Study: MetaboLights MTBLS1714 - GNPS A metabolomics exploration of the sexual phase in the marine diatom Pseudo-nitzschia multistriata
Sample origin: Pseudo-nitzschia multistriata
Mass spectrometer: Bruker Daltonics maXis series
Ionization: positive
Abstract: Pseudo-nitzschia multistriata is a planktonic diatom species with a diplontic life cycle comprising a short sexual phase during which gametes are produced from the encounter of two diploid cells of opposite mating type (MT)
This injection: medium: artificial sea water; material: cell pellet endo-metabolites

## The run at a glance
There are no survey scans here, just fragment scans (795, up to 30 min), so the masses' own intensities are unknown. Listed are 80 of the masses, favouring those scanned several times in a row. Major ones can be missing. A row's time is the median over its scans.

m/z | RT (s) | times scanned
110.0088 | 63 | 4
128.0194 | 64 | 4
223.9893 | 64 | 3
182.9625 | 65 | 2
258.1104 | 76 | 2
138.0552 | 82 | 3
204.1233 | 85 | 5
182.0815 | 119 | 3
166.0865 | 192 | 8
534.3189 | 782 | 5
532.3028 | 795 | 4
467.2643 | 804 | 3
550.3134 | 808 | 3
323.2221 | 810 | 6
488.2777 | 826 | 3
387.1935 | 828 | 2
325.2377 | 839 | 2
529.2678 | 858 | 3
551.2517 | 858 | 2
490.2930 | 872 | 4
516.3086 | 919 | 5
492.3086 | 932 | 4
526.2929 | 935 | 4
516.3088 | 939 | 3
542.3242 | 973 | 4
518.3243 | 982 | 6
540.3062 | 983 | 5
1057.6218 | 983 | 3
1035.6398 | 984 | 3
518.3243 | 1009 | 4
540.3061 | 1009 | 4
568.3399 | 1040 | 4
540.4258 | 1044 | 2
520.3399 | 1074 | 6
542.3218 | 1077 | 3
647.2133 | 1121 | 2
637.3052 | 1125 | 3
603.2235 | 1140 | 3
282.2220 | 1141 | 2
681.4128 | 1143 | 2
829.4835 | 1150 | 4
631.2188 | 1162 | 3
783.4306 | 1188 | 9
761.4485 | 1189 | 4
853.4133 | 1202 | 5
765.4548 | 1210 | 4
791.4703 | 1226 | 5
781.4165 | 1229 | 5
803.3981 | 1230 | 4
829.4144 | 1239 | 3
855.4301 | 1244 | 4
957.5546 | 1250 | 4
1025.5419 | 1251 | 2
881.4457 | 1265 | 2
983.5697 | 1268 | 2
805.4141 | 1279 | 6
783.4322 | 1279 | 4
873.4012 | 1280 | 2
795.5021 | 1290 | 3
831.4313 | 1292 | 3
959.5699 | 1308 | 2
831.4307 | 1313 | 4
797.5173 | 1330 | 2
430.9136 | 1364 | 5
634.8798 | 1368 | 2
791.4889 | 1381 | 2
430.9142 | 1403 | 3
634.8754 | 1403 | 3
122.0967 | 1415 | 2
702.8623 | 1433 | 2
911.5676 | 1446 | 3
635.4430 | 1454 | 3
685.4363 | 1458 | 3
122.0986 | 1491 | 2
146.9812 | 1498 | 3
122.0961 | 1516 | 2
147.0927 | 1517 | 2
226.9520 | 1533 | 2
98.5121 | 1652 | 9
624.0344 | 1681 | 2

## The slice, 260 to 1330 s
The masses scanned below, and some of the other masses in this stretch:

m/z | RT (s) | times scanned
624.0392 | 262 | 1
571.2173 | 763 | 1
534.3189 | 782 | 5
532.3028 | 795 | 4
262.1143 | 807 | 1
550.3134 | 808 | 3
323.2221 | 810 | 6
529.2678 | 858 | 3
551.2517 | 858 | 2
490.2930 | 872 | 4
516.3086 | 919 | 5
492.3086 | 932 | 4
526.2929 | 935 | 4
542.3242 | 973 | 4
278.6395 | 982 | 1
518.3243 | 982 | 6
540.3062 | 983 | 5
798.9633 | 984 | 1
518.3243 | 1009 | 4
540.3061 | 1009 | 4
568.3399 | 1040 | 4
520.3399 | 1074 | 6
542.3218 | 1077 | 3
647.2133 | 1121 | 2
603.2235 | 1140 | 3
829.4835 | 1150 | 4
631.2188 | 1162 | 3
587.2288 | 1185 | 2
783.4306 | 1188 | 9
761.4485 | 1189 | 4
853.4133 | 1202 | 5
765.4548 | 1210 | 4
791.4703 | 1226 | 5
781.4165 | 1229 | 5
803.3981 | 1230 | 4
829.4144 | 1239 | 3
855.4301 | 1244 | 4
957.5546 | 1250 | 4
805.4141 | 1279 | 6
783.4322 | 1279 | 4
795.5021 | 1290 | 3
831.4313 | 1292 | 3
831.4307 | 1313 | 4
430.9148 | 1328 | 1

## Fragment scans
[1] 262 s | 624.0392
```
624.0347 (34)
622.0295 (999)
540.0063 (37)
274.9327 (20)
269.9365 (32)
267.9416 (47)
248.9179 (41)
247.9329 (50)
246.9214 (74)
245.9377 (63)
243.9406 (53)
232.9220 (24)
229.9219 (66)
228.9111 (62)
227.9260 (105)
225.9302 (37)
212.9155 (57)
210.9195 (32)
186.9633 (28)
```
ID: Likely inorganic or metal-containing ion.

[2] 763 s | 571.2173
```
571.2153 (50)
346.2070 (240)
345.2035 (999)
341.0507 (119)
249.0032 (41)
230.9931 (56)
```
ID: A weak lead: SQMG 16:4, C25H40O11S, [M+Na]+.
Annotated peaks: 341.0507 C9H18NaO10S+; 345.2035 C19H30NaO4+; 571.2153 C25H40NaO11S+ precursor

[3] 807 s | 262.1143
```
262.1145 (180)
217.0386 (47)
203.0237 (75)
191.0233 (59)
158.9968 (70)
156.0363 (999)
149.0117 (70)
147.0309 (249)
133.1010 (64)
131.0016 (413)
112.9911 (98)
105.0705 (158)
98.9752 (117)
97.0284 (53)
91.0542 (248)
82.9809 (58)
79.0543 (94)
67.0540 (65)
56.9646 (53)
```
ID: By mass alone: 91.0542 C7H7+, 79.0543 C6H7+, 67.0540 C5H7+. Possible markers: 91.0542 (benzyl or tropylium).

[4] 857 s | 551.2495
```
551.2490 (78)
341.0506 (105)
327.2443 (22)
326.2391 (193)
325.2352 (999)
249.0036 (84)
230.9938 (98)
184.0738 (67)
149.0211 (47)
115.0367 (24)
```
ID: A weak lead: SQMG 14:0, C23H44O11S, [M+Na]+.
Annotated peaks: 325.2352 C17H34NaO4+; 341.0506 C9H18NaO10S+; 551.2490 C23H44NaO11S+ precursor

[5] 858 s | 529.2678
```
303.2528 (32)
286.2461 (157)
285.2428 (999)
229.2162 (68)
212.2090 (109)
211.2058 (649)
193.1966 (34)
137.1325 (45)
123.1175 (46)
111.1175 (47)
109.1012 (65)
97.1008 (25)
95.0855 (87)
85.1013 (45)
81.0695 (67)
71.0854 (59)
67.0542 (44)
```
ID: Elutes with scan 4, and the two masses fit one molecule, C23H44O11S, as [M+Na]+ there and [M+H]+ here. Likely the lipid SQMG 14:0 (C23H44O11S, [M+H]+).
Annotated peaks: 67.0542 C5H7+; 71.0854 C5H11+; 81.0695 C6H9+; 85.1013 C6H13+; 95.0855 C7H11+; 109.1012 C8H13+; 111.1175 C8H15+; 123.1175 C9H15+; 137.1325 C10H17+; 211.2058 C14H27O+; 229.2162 C14H29O2+; 285.2428 C17H33O3+

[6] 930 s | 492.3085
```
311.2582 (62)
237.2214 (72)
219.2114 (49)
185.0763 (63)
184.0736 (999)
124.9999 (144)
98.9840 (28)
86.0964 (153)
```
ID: C24H47NO7P+; most likely C24H46NO7P as [M+H]+. No structure assigned. Likely class: Glycerophospholipids.
Annotated peaks: 86.0964 C5H12N+; 124.9999 C2H6O4P+; 184.0736 C5H15NO4P+; 219.2114 C16H27+; 237.2214 C16H29O+; 311.2582 C19H35O3+ loss of C5H12NO4P

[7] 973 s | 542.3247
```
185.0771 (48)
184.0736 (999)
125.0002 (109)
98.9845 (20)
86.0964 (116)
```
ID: The ion is C28H49NO7P+. Likely class: Glycerophospholipids.
Annotated peaks: 86.0964 C5H12N+; 125.0002 C2H6O4P+; 184.0736 C5H15NO4P+

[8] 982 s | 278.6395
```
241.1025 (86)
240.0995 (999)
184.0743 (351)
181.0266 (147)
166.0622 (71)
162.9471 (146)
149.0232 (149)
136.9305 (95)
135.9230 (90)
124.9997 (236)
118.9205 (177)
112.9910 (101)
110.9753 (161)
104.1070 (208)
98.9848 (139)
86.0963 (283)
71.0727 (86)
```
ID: No annotation.

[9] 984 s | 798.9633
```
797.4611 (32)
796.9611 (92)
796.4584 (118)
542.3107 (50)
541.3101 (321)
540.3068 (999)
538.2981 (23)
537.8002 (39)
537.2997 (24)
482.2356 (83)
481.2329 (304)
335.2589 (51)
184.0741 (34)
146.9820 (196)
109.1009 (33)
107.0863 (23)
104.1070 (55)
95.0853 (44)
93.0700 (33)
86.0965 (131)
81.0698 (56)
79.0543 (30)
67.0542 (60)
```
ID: By mass alone: 104.1070 C5H14NO+, 86.0965 C5H12N+, 81.0698 C6H9+, 67.0542 C5H7+.

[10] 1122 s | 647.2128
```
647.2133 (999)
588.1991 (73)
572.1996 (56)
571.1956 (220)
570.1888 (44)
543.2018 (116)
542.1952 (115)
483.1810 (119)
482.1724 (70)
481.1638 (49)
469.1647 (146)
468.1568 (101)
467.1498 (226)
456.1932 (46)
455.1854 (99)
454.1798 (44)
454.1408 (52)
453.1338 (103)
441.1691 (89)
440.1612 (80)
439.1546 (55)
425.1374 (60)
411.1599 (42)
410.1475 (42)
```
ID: Losses from the precursor: C6H12O6 to 467.1498. Candidate ion formulas, none certain: C35H35O12+ 0.22.

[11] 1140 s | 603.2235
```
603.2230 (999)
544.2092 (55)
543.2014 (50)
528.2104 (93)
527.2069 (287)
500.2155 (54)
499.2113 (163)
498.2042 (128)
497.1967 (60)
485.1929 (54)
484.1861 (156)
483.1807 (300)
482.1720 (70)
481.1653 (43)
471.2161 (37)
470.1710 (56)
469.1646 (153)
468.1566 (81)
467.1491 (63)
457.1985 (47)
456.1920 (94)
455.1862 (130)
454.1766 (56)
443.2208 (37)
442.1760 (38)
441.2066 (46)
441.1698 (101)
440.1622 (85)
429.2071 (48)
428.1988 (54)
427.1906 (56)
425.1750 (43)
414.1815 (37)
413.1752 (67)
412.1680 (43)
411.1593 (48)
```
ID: Losses from the precursor: C2H4O2 to 543.2014, C6H10O5 to 441.1698, C6H8O6 to 427.1906. Candidate ion formulas, none certain: C34H35O10+ 0.20.

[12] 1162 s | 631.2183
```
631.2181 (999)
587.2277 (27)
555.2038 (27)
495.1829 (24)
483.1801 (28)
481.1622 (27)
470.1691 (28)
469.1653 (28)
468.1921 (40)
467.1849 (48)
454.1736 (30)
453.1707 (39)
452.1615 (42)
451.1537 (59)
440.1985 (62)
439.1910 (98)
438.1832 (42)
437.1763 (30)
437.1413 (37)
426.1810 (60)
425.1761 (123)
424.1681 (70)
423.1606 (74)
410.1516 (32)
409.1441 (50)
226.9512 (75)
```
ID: Losses from the precursor: CO2 to 587.2277, C6H10O5 to 469.1653, C6H12O6 to 451.1537.

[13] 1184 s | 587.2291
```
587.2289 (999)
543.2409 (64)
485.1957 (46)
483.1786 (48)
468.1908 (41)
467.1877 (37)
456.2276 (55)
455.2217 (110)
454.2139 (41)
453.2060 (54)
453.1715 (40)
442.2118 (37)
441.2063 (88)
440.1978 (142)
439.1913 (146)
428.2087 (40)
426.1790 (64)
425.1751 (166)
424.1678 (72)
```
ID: Losses from the precursor: CO2 to 543.2409, C6H10O5 to 425.1751.

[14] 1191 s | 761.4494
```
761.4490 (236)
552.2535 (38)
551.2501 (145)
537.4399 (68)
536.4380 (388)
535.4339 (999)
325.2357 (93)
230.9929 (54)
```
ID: A weak lead: SQDG 28:0, C37H70O12S, [M+Na]+. A better scan would help confirm this.

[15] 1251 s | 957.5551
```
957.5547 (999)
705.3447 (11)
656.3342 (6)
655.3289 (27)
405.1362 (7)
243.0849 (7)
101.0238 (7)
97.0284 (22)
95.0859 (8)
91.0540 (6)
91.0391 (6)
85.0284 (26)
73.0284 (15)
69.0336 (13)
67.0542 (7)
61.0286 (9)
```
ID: By mass alone: 101.0238 C4H5O3+, 95.0859 C7H11+, 91.0540 C7H7+, 91.0391 C3H7O3+, 85.0284 C4H5O2+, 73.0284 C3H5O2+, 67.0542 C5H7+, 61.0286 C2H5O2+. Possible markers: 91.0540 (benzyl or tropylium).

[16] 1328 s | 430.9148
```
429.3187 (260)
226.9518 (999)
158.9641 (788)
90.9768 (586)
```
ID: Likely salt cluster ion.

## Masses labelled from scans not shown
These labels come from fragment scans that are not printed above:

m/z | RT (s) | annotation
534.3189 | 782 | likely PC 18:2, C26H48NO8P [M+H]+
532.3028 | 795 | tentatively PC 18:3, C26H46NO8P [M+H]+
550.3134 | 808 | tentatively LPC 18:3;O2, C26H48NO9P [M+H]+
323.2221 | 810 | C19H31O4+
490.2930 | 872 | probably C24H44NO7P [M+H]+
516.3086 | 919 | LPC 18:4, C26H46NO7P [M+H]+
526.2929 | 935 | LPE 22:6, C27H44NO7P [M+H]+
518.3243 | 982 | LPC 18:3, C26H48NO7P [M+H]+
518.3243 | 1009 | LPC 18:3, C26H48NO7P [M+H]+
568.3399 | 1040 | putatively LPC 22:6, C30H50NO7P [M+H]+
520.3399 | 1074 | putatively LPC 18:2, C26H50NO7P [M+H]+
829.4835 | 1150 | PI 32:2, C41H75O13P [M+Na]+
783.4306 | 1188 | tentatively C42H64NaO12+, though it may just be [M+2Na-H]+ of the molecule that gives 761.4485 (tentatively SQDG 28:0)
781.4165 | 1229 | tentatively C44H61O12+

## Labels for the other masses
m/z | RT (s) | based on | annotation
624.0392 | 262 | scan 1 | probably an inorganic or metal-containing ion
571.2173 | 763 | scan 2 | tentatively SQMG 16:4, C25H40O11S [M+Na]+
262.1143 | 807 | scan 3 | unlabelled
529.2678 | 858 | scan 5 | likely SQMG 14:0, C23H44O11S [M+H]+
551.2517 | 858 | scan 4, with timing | probably [M+Na]+ of the molecule that gives 529.2678 (likely SQMG 14:0)
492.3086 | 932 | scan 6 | probably C24H46NO7P [M+H]+
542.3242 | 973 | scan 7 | C28H49NO7P+
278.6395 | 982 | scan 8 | unlabelled
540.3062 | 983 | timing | probably [M+Na]+ of the molecule that gives 518.3243 (LPC 18:3)
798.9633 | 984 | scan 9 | unlabelled
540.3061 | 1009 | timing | probably [M+Na]+ of the molecule that gives 518.3243 (LPC 18:3)
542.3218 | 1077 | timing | probably [M+Na]+ of the molecule that gives 520.3399 (putatively LPC 18:2)
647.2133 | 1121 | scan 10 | unlabelled
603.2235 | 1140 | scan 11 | unlabelled
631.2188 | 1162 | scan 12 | unlabelled
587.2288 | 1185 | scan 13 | unlabelled
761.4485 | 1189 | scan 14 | tentatively SQDG 28:0, C37H70O12S [M+Na]+
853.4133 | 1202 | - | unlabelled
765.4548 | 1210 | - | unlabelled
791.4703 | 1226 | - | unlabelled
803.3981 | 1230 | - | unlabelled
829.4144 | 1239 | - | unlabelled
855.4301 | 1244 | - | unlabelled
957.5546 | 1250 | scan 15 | unlabelled
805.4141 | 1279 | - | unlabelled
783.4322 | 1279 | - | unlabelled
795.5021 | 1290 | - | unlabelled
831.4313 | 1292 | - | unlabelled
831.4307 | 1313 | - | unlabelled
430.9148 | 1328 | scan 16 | probably a salt cluster ion

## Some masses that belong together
- At 858 s, 2 masses probably come from one molecule, likely SQMG 14:0 (C23H44O11S): 529.2678 [M+H]+ and 551.2517 [M+Na]+.
- At 982 s, 2 masses probably come from one molecule, LPC 18:3 (C26H48NO7P): 518.3243 [M+H]+ and 540.3062 [M+Na]+.
- At 1009 s, 2 masses probably come from one molecule, LPC 18:3 (C26H48NO7P): 518.3243 [M+H]+ and 540.3061 [M+Na]+.
- At 1074 s, 2 masses probably come from one molecule, putatively LPC 18:2 (C26H50NO7P): 520.3399 [M+H]+ and 542.3218 [M+Na]+.